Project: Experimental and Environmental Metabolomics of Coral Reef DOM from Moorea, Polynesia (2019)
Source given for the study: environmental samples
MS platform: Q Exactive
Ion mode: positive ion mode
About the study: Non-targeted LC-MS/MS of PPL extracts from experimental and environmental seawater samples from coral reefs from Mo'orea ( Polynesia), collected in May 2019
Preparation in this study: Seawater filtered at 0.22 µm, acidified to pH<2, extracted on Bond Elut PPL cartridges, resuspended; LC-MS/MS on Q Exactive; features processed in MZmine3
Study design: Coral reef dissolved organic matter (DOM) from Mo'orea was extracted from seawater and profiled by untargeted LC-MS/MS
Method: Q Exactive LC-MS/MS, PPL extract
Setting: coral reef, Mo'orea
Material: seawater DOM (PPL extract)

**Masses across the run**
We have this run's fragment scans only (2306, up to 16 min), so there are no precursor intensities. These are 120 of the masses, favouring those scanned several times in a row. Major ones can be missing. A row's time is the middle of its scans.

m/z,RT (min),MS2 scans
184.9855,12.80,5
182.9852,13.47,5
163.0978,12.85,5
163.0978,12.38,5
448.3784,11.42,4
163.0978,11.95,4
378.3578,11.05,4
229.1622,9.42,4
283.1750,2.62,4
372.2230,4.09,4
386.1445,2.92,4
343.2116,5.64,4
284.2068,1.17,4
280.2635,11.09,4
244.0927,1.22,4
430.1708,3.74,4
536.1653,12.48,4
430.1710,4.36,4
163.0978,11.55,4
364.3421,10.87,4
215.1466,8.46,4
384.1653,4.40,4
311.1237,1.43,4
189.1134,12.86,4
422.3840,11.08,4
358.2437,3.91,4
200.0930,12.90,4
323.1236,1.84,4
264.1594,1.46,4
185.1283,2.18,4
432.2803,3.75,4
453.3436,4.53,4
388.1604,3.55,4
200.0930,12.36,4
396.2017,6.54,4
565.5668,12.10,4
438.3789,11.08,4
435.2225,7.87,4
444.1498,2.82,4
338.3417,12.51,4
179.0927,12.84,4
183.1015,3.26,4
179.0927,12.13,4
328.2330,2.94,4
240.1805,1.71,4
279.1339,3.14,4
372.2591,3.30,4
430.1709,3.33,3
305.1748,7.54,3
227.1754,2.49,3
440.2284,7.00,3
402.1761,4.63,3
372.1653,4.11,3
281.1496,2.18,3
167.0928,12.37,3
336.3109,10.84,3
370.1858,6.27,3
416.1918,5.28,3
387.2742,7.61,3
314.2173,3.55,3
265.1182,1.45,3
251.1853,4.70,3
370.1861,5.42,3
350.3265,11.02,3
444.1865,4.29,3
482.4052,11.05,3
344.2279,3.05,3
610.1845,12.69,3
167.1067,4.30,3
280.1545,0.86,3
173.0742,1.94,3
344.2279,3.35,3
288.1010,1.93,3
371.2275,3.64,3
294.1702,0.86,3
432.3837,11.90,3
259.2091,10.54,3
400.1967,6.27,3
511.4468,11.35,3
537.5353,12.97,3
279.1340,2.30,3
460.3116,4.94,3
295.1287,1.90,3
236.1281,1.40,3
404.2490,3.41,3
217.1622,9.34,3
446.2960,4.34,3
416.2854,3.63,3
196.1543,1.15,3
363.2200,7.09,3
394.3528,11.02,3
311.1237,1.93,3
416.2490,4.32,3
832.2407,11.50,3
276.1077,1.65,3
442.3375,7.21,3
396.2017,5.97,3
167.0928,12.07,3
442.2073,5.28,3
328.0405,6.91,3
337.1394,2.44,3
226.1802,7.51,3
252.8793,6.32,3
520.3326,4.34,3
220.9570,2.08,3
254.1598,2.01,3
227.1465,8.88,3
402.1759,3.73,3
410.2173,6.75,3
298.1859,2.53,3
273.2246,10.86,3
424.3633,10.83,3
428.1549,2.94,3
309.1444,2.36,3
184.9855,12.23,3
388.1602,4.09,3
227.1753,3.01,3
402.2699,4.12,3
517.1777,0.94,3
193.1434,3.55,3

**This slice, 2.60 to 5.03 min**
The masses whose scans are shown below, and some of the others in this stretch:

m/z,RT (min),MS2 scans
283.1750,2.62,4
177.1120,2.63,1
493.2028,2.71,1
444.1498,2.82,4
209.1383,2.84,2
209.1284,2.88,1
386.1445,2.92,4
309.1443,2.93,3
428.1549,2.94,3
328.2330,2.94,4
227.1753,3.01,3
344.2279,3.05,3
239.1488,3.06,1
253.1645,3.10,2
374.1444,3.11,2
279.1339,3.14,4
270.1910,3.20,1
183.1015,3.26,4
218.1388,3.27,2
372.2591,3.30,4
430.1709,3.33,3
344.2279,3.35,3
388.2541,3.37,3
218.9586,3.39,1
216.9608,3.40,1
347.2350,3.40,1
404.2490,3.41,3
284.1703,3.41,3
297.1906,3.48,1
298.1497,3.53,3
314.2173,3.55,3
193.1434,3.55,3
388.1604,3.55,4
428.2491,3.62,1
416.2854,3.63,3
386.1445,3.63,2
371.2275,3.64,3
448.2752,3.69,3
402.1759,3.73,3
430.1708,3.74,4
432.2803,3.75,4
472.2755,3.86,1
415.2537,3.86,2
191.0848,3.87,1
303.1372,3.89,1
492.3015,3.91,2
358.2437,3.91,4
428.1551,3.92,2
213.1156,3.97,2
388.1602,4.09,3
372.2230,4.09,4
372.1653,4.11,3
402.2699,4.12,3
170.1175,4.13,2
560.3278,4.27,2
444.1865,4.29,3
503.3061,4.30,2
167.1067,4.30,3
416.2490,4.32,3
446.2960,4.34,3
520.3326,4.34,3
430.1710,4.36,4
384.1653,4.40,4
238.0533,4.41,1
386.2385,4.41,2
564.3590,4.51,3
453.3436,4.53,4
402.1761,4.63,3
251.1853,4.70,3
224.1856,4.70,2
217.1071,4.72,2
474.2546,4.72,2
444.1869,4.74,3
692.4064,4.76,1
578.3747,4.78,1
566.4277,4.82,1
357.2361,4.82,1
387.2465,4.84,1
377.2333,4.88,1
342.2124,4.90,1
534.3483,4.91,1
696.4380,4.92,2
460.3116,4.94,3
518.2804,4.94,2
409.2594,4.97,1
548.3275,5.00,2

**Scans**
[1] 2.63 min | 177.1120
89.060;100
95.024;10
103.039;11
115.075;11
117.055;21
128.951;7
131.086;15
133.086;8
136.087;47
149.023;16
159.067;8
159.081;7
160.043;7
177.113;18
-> The ion is C8H17O4+.
Peaks:
- 89.060 = C4H9O2+ (loss of C4H8O2)
- 103.039 = C4H7O3+ (loss of C4H10O)
- 115.075 = C6H11O2+ (loss of C2H6O2)
- 117.055 = C5H9O3+ (loss of C3H8O)
- 133.086 = C6H13O3+ (loss of C2H4O)
- 177.113 = C8H17O4+ (precursor)

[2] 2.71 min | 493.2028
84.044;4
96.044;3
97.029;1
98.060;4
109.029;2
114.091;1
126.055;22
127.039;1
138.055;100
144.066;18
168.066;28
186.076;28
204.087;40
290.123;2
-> The ion is C20H33N2O12+. Likely class: Organooxygen compounds.
Peaks:
- 98.060 = C5H8NO+
- 126.055 = C6H8NO2+
- 138.055 = C7H8NO2+
- 144.066 = C6H10NO3+
- 168.066 = C8H10NO3+
- 186.076 = C8H12NO4+
- 204.087 = C8H14NO5+

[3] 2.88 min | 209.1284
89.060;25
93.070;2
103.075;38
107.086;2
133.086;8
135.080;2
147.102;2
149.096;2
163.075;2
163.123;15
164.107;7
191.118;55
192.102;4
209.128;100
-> The ion is C11H17N2O2+.
Peaks:
- 103.075 = C5H11O2+
- 107.086 = C8H11+
- 163.123 = C10H15N2+ (loss of CH2O2)
- 164.107 = C10H14NO+ (loss of CH3NO)
- 191.118 = C11H15N2O+ (loss of H2O)
- 192.102 = C11H14NO2+ (loss of NH3)
- 209.128 = C11H17N2O2+ (precursor)

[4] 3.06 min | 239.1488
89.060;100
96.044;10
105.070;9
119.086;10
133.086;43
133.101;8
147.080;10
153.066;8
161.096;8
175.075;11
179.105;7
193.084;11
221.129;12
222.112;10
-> Small ions: 153.066 C7H9N2O2+, 133.086 C6H13O3+, 96.044 C5H6NO+, 89.060 C4H9O2+. Tentative formulas, best first: C10H23O6+ 0.33.

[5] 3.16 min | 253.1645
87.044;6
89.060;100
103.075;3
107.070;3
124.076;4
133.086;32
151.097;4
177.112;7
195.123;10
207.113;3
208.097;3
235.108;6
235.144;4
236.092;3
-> Level 3: related to the [M+H]+ ion of Tetraethyleneglycol monobutyl ether, CCCCOCCOCCOCCOCCO, with +O -CH2 (+1.9793 Da). Ion C11H25O6+, neutral C11H24O6. The scaffold is a hypothesis.
Peaks:
- 87.044 = C4H7O2+
- 89.060 = C4H9O2+
- 103.075 = C5H11O2+
- 107.070 = C4H11O3+
- 133.086 = C6H13O3+
- 151.097 = C6H15O4+
- 177.112 = C8H17O4+ (loss of C3H8O2)
- 195.123 = C8H19O5+ (loss of C3H6O)

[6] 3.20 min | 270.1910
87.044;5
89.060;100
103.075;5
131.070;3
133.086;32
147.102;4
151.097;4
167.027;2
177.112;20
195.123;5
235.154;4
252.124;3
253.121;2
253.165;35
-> Ion C11H28NO6+, likely [M+NH4]+ of C11H24O6; structure open. Likely class: Organooxygen compounds.
Peaks:
- 87.044 = C4H7O2+
- 89.060 = C4H9O2+
- 103.075 = C5H11O2+
- 133.086 = C6H13O3+
- 147.102 = C7H15O3+
- 151.097 = C6H15O4+
- 177.112 = C8H17O4+
- 195.123 = C8H19O5+ (loss of C3H9NO)
- 253.165 = C11H25O6+ (loss of NH3)
Structure candidates for C11H24O6 [M+NH4]+, most likely first:
- CC(CO)OCCOCCOCCOCCO (in silico), p=10%
- CC(O)COCCOCCOCCOCCO, p=10%
- 2,5,8,11,14-Pentaoxahexadecan-16-ol, COCCOCCOCCOCCOCCO, p=7%
- not listed, p=73%

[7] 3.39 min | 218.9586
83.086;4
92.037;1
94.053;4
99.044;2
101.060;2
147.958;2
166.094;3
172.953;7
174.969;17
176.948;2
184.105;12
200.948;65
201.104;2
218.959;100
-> Losses from the precursor: H2O to 200.948, CO2 to 174.969, CH2O2 to 172.953.

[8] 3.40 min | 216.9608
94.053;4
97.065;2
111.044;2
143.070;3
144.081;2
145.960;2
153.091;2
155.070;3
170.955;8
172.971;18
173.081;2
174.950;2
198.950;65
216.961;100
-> Ion C6H6BrN2O2+, likely [M+H]+ of C6H5BrN2O2; structure open.
Peaks:
- 170.955 = C5H4BrN2+ (loss of CH2O2)
- 172.971 = C5H6BrN2+ (loss of CO2)
- 198.950 = C6H4BrN2O+ (loss of H2O)
- 216.961 = C6H6BrN2O2+ (precursor)
Structure candidates for C6H5BrN2O2 [M+H]+, most likely first:
- O=C(O)C=Cc1[nH]cnc1Br (in silico), p=18%
- not listed, p=82%

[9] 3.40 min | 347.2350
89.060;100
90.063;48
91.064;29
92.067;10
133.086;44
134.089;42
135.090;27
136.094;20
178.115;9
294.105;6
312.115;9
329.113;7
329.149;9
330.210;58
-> Losses from the precursor: NH3 to 330.210. Small ions: 133.086 C6H13O3+, 89.060 C4H9O2+.

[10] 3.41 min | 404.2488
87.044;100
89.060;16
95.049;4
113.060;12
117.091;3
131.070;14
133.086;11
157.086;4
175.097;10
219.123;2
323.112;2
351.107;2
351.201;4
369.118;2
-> The ion is C16H38NO10+. Another ion of the same compound would help confirm this.
Peaks:
- 87.044 = C4H7O2+
- 89.060 = C4H9O2+
- 95.049 = C6H7O+
- 113.060 = C6H9O2+
- 131.070 = C6H11O3+
- 133.086 = C6H13O3+
- 175.097 = C8H15O4+

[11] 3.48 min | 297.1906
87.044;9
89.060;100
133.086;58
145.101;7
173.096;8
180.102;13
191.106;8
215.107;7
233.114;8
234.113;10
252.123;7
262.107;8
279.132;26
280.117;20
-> Ion C13H29O7+, likely [M+H]+ of C13H28O7; structure open.
Peaks:
- 87.044 = C4H7O2+
- 89.060 = C4H9O2+
- 133.086 = C6H13O3+
- 145.101 = C11H13+
Structure candidates for C13H28O7 [M+H]+, most likely first:
- hexaethylene glycol monomethyl ether, COCCOCCOCCOCCOCCOCCO, p=14%
- not listed, p=86%

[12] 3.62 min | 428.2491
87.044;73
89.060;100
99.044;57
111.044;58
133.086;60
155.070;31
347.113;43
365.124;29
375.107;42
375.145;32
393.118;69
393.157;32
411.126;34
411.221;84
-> Ion C18H38NO10+, likely [M+NH4]+ of C18H34O10; structure open.

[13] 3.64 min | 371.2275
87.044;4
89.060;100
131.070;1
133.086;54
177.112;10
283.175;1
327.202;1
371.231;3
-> The ion is C16H35O9+. Likely class: Organooxygen compounds.
Peaks:
- 87.044 = C4H7O2+
- 89.060 = C4H9O2+
- 133.086 = C6H13O3+
- 177.112 = C8H17O4+
- 371.231 = C16H35O9+ (precursor)

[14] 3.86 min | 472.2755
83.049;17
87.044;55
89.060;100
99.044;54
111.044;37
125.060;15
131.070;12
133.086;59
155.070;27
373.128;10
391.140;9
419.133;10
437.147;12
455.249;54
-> Ion C20H42NO11+, likely [M+NH4]+ of C20H38O11; structure open.
Peaks:
- 83.049 = C5H7O+
- 87.044 = C4H7O2+
- 89.060 = C4H9O2+
- 99.044 = C5H7O2+
- 111.044 = C6H7O2+
- 125.060 = C7H9O2+
- 131.070 = C6H11O3+
- 133.086 = C6H13O3+
- 155.070 = C8H11O3+
- 455.249 = C20H39O11+ (loss of NH3)
Structure candidates for C20H38O11 [M+NH4]+, most likely first:
- OCCOCCOCCOCCOC1COC2C(OCCOCCOCCO)COC12 (in silico), p=12%
- OCCOCCOCCOCCOC=COC=COCCOCCOCCOCCO (in silico), p=3%
- not listed, p=85%

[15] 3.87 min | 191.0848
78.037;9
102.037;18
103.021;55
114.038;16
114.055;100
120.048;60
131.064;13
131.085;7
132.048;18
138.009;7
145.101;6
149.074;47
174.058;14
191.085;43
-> The ion is C7H15N2O2S+.
Peaks:
- 78.037 = C2H8NS+
- 102.037 = C4H8NS+ (loss of C3H7NO2)
- 103.021 = C4H7OS+ (loss of C3H8N2O)
- 114.038 = C5H8NS+ (loss of C2H7NO2)
- 114.055 = C5H8NO2+ (loss of C2H7NS)
- 120.048 = C4H10NOS+ (loss of C3H5NO)
- 131.064 = C5H11N2S+ (loss of C2H4O2)
- 132.048 = C5H10NOS+ (loss of C2H5NO)
- 149.074 = C5H13N2OS+ (loss of C2H2O)
- 174.058 = C7H12NO2S+ (loss of NH3)
- 191.085 = C7H15N2O2S+ (precursor)

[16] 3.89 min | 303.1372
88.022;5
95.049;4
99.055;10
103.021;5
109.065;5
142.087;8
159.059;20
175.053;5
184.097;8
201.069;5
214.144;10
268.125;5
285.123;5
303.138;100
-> Ion C13H23N2O4S+, likely [M+H]+ of C13H22N2O4S; structure open. This scan alone may not settle the call.
Peaks:
- 88.022 = C3H6NS+
- 95.049 = C6H7O+
- 99.055 = C4H7N2O+
- 103.021 = C4H7OS+
- 109.065 = C7H9O+
- 142.087 = C7H12NO2+
- 159.059 = C6H11N2OS+
- 175.053 = C6H11N2O2S+
- 184.097 = C9H14NO3+
- 201.069 = C8H13N2O2S+
- 214.144 = C11H20NO3+ (loss of C2H3NOS)
- 303.138 = C13H23N2O4S+ (precursor)

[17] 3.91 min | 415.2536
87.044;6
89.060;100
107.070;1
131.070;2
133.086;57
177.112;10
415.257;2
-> The ion is C18H39O10+. Likely class: Organooxygen compounds.
Peaks:
- 87.044 = C4H7O2+
- 89.060 = C4H9O2+
- 133.086 = C6H13O3+
- 177.112 = C8H17O4+
- 415.257 = C18H39O10+ (precursor)

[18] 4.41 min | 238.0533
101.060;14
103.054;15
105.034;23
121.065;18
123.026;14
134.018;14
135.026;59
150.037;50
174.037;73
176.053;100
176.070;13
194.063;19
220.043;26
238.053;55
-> Ion C11H12NO3S+, likely [M+H]+ of C11H11NO3S; structure open.
Peaks:
- 101.060 = C5H9O2+
- 103.054 = C8H7+
- 105.034 = C7H5O+
- 121.065 = C8H9O+
- 123.026 = C7H7S+
- 134.018 = C8H6S+•
- 135.026 = C8H7S+
- 150.037 = C8H8NS+ (loss of C3H4O3)
- 174.037 = C10H8NS+ (loss of CH2O2 + H2O)
- 176.053 = C10H10NS+ (loss of CH2O3)
- 176.070 = C10H10NO2+ (loss of CH2OS)
- 194.063 = C10H12NOS+ (loss of CO2)
- 220.043 = C11H10NO2S+ (loss of H2O)
- 238.053 = C11H12NO3S+ (precursor)

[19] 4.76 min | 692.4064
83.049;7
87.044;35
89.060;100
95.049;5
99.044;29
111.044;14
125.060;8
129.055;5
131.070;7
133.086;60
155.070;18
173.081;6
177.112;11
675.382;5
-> Ion C30H62NO16+, likely [M+NH4]+ of C30H58O16; structure open.
Peaks:
- 83.049 = C5H7O+
- 87.044 = C4H7O2+
- 89.060 = C4H9O2+
- 95.049 = C6H7O+
- 99.044 = C5H7O2+
- 111.044 = C6H7O2+
- 125.060 = C7H9O2+
- 129.055 = C6H9O3+
- 131.070 = C6H11O3+
- 133.086 = C6H13O3+
- 155.070 = C8H11O3+
- 173.081 = C8H13O4+
- 177.112 = C8H17O4+

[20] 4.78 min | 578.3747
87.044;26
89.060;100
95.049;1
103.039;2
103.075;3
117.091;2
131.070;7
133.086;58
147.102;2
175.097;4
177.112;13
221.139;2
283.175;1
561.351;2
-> Ion C25H56NO13+, likely [M+NH4]+ of C25H52O13; structure open. Likely class: Organooxygen compounds.
Peaks:
- 87.044 = C4H7O2+
- 89.060 = C4H9O2+
- 131.070 = C6H11O3+
- 133.086 = C6H13O3+
- 175.097 = C8H15O4+
- 177.112 = C8H17O4+

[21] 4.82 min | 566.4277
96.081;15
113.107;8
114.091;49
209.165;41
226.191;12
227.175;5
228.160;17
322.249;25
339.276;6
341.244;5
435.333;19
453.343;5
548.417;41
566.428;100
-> Tentatively O=C1CCCCCNC(=O)CCCCCNC(=O)CCCCCNC(=O)CCCCCNC(=O)CCCCCN1 (C30H55N5O5, [M+H]+).
Peaks:
- 96.081 = C6H10N+
- 113.107 = C6H13N2+
- 114.091 = C6H12NO+
- 209.165 = C12H21N2O+
- 226.191 = C12H24N3O+
- 227.175 = C12H23N2O2+
- 228.160 = C12H22NO3+
- 322.249 = C18H32N3O2+
- 339.276 = C18H35N4O2+
- 341.244 = C18H33N2O4+
- 435.333 = C24H43N4O3+
- 453.343 = C24H45N4O4+
- 548.417 = C30H54N5O4+ (loss of H2O)
- 566.428 = C30H56N5O5+ (precursor)
Structure candidates for C30H55N5O5 [M+H]+, most likely first:
- O=C1CCCCCNC(=O)CCCCCNC(=O)CCCCCNC(=O)CCCCCNC(=O)CCCCCN1, p=58%
- not listed, p=42%

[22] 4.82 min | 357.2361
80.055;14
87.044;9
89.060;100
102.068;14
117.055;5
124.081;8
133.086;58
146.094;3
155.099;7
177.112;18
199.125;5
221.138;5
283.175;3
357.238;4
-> Small ions: 133.086 C6H13O3+, 117.055 C5H9O3+, 89.060 C4H9O2+, 87.044 C4H7O2+.

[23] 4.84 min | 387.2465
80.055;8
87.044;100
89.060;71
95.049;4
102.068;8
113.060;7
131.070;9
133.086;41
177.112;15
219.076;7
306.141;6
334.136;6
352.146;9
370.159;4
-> Small ions: 133.086 C6H13O3+, 131.070 C6H11O3+, 113.060 C6H9O2+, 89.060 C4H9O2+, 87.044 C4H7O2+.

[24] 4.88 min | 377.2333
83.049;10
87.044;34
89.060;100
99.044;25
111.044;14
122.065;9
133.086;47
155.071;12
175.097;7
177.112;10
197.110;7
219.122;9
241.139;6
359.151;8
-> Ion formula probably C22H33O5+.
Peaks:
- 83.049 = C5H7O+
- 87.044 = C4H7O2+
- 99.044 = C5H7O2+
- 111.044 = C6H7O2+
- 155.071 = C8H11O3+
- 175.097 = C8H15O4+
- 219.122 = C10H19O5+

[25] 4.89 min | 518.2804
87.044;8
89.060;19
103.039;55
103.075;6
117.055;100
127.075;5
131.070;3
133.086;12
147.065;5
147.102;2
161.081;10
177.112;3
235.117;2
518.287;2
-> Tentatively COC(=O)COCCOCCOCCOCCOCCOCCOCCOCCOCC(=O)O (C21H40O13, [M+NH4]+). Likely class: Carboxylic acids and derivatives.
Peaks:
- 87.044 = C4H7O2+
- 89.060 = C4H9O2+
- 103.039 = C4H7O3+
- 103.075 = C5H11O2+
- 117.055 = C5H9O3+
- 127.075 = C7H11O2+
- 133.086 = C6H13O3+
- 147.065 = C6H11O4+
- 161.081 = C7H13O4+
Structure candidates for C21H40O13 [M+NH4]+, most likely first:
- COC(=O)COCCOCCOCCOCCOCCOCCOCCOCCOCC(=O)O, p=67%
- not listed, p=33%

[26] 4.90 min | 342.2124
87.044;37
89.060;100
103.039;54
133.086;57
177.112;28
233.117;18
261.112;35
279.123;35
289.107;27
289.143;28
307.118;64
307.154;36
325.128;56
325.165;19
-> Ion C14H32NO8+, likely [M+NH4]+ of C14H28O8; structure open. Much of the strong signal is not assigned to this ion.

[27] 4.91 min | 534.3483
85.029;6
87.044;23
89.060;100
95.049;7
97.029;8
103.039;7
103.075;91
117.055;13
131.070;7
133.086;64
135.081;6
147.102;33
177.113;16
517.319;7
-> Likely COCCOCCOCCOCCOCCOCCOCCOCCOCCOCCOCCO (C23H48O12, [M+NH4]+). Likely class: Organooxygen compounds.
Peaks:
- 85.029 = C4H5O2+
- 87.044 = C4H7O2+
- 89.060 = C4H9O2+
- 95.049 = C6H7O+
- 97.029 = C5H5O2+
- 103.039 = C4H7O3+
- 103.075 = C5H11O2+ (*CCOCCOC)
- 117.055 = C5H9O3+
- 131.070 = C6H11O3+
- 133.086 = C6H13O3+
- 135.081 = C9H11O+
- 147.102 = C7H15O3+ (*CCOCCOCCOC)
- 177.113 = C8H17O4+
Structure candidates for C23H48O12 [M+NH4]+, most likely first:
- COCCOCCOCCOCCOCCOCCOCCOCCOCCOCCOCCO, p=74%
- not listed, p=26%

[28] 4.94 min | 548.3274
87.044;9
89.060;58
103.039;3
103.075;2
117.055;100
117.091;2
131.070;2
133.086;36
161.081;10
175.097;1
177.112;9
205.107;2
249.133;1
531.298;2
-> Likely COC(=O)COCCOCCOCCOCCOCCOCCOCCOCCOCCOCCO (C23H46O13, [M+NH4]+). Likely class: Carboxylic acids and derivatives.
Peaks:
- 87.044 = C4H7O2+
- 89.060 = C4H9O2+ (*CCOCCO)
- 117.055 = C5H9O3+
- 133.086 = C6H13O3+ (*CCOCCOCCO)
- 161.081 = C7H13O4+
- 177.112 = C8H17O4+ (*CCOCCOCCOCCO)
Structure candidates for C23H46O13 [M+NH4]+, most likely first:
- COC(=O)COCCOCCOCCOCCOCCOCCOCCOCCOCCOCCO, p=73%
- O=C(O)CCOCCOCCOCCOCCOCCOCCOCCOCCOCCOCCO, p=4%
- not listed, p=23%

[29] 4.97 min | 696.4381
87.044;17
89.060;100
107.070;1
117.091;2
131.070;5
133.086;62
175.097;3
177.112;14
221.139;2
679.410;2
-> Likely HO-PEG15-OH, OCCOCCOCCOCCOCCOCCOCCOCCOCCOCCOCCOCCOCCOCCOCCO (C30H62O16, [M+NH4]+).
Peaks:
- 87.044 = C4H7O2+
- 89.060 = C4H9O2+ (*CCOCCO)
- 131.070 = C6H11O3+
- 133.086 = C6H13O3+ (*CCOCCOCCO)
- 177.112 = C8H17O4+ (*CCOCCOCCOCCO)
Structure candidates for C30H62O16 [M+NH4]+, most likely first:
- HO-PEG15-OH, OCCOCCOCCOCCOCCOCCOCCOCCOCCOCCOCCOCCOCCOCCOCCO, p=89%
- not listed, p=11%

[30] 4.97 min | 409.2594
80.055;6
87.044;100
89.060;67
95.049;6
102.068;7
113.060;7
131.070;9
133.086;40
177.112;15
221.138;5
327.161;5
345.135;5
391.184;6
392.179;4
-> Small ions: 133.086 C6H13O3+, 131.070 C6H11O3+, 113.060 C6H9O2+, 95.049 C6H7O+, 89.060 C4H9O2+, 87.044 C4H7O2+. Tentative formulas, best first: C23H37O6+ 0.17.

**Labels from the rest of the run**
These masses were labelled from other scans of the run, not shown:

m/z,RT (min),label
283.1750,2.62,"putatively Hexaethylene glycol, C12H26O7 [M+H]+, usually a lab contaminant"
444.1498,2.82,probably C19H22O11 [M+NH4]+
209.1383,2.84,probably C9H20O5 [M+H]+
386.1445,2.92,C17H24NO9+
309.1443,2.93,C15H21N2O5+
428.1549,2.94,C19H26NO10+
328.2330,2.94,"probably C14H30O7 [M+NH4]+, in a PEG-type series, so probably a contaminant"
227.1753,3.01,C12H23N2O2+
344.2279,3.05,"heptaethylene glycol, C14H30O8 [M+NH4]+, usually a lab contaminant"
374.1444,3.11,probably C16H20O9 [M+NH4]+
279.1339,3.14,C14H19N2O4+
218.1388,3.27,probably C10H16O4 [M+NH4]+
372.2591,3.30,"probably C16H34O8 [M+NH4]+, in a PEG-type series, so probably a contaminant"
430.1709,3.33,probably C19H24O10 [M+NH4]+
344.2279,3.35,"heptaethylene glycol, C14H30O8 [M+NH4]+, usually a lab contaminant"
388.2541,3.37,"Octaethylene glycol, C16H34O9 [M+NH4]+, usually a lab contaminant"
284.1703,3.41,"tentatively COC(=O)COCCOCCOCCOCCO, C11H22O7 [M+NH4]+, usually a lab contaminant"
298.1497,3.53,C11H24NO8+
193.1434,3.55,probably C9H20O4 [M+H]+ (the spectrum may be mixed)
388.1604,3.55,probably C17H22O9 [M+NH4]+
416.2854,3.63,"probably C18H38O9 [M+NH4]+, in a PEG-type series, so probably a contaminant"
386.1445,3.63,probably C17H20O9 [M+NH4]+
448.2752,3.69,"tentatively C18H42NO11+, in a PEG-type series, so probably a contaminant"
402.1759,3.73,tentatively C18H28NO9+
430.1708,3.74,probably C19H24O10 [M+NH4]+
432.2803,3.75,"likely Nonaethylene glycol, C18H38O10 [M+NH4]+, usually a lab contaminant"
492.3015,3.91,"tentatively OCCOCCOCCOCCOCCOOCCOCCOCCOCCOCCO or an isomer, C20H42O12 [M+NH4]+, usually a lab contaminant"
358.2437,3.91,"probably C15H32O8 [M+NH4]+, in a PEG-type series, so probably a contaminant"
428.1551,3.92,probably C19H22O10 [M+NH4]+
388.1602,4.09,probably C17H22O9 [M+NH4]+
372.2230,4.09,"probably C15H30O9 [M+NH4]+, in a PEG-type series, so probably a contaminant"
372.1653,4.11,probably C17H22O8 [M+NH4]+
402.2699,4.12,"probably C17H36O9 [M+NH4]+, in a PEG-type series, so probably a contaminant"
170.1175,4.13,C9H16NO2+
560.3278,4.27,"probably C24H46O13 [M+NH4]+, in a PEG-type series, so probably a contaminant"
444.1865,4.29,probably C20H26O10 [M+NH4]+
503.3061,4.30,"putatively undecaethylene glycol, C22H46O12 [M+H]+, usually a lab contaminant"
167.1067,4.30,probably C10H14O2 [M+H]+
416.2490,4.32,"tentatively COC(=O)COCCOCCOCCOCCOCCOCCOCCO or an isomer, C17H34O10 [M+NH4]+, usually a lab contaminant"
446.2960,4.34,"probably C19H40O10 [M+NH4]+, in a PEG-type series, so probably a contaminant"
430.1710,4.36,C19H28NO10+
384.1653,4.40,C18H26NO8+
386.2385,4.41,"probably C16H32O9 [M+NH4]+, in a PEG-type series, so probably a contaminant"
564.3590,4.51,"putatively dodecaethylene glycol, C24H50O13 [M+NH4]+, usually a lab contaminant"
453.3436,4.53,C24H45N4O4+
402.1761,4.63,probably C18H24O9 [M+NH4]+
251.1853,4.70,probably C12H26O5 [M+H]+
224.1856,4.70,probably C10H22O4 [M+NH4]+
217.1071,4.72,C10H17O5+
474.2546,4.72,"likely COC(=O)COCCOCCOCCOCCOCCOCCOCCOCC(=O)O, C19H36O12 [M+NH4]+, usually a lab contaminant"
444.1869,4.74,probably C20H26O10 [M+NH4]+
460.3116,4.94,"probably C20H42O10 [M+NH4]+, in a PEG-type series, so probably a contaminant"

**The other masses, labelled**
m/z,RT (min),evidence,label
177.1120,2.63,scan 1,C8H17O4+
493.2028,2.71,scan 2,C20H33N2O12+
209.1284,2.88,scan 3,C11H17N2O2+
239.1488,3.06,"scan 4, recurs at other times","unlabelled (perhaps background, or a peak's tail)"
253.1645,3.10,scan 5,probably C11H24O6 [M+H]+
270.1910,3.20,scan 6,"probably C11H24O6 [M+NH4]+, in a PEG-type series, so probably a contaminant"
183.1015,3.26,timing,probably [M+H-H2O]+ of the molecule that gives 218.1388 (C10H16O4)
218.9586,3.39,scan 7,unlabelled
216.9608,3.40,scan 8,probably C6H5BrN2O2 [M+H]+
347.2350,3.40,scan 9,unlabelled
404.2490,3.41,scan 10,"probably C16H38NO10+, in a PEG-type series, so probably a contaminant"
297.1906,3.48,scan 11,probably C13H28O7 [M+H]+
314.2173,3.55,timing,probably [M+NH4]+ of the molecule that gives 297.1906 (C13H28O7)
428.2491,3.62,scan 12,"probably C18H34O10 [M+NH4]+, in a PEG-type series, so probably a contaminant"
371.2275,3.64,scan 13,"C16H35O9+, in a PEG-type series, so probably a contaminant"
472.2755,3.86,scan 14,"probably C20H38O11 [M+NH4]+, in a PEG-type series, so probably a contaminant"
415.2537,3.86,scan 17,"C18H39O10+, in a PEG-type series, so probably a contaminant"
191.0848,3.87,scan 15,C7H15N2O2S+
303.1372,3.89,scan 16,probably C13H22N2O4S [M+H]+
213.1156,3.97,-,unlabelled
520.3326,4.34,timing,"probably [M+NH4]+ of the molecule that gives 503.3061 (putatively undecaethylene glycol), usually a lab contaminant"
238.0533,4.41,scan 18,probably C11H11NO3S [M+H]+
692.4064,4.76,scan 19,"probably C30H58O16 [M+NH4]+, in a PEG-type series, so probably a contaminant"
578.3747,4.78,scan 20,"probably C25H52O13 [M+NH4]+, in a PEG-type series, so probably a contaminant"
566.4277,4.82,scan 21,"tentatively O=C1CCCCCNC(=O)CCCCCNC(=O)CCCCCNC(=O)CCCCCNC(=O)CCCCCN1, C30H55N5O5 [M+H]+, usually a lab contaminant"
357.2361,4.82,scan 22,unlabelled
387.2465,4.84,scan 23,unlabelled
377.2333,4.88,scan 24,tentatively C22H33O5+
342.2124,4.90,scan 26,"probably C14H28O8 [M+NH4]+ (the spectrum may be mixed), in a PEG-type series, so probably a contaminant"
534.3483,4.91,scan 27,"likely COCCOCCOCCOCCOCCOCCOCCOCCOCCOCCOCCO, C23H48O12 [M+NH4]+, usually a lab contaminant"
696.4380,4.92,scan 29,"likely HO-PEG15-OH, C30H62O16 [M+NH4]+, usually a lab contaminant"
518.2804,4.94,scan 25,"tentatively COC(=O)COCCOCCOCCOCCOCCOCCOCCOCCOCC(=O)O, C21H40O13 [M+NH4]+, usually a lab contaminant"
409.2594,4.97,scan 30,unlabelled
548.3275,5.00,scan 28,"likely COC(=O)COCCOCCOCCOCCOCCOCCOCCOCCOCCOCCO, C23H46O13 [M+NH4]+, usually a lab contaminant"

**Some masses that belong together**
- At 3.27 min, 2 masses probably come from one molecule, C10H16O4: 218.1388 [M+NH4]+ and 183.1015 [M+H-H2O]+.
- At 3.48 min, 2 masses probably come from one molecule, C13H28O7: 297.1906 [M+H]+ and 314.2173 [M+NH4]+.
- At 4.30 min, 2 masses probably come from one molecule, putatively undecaethylene glycol (C22H46O12), usually a lab contaminant: 503.3061 [M+H]+ and 520.3326 [M+NH4]+.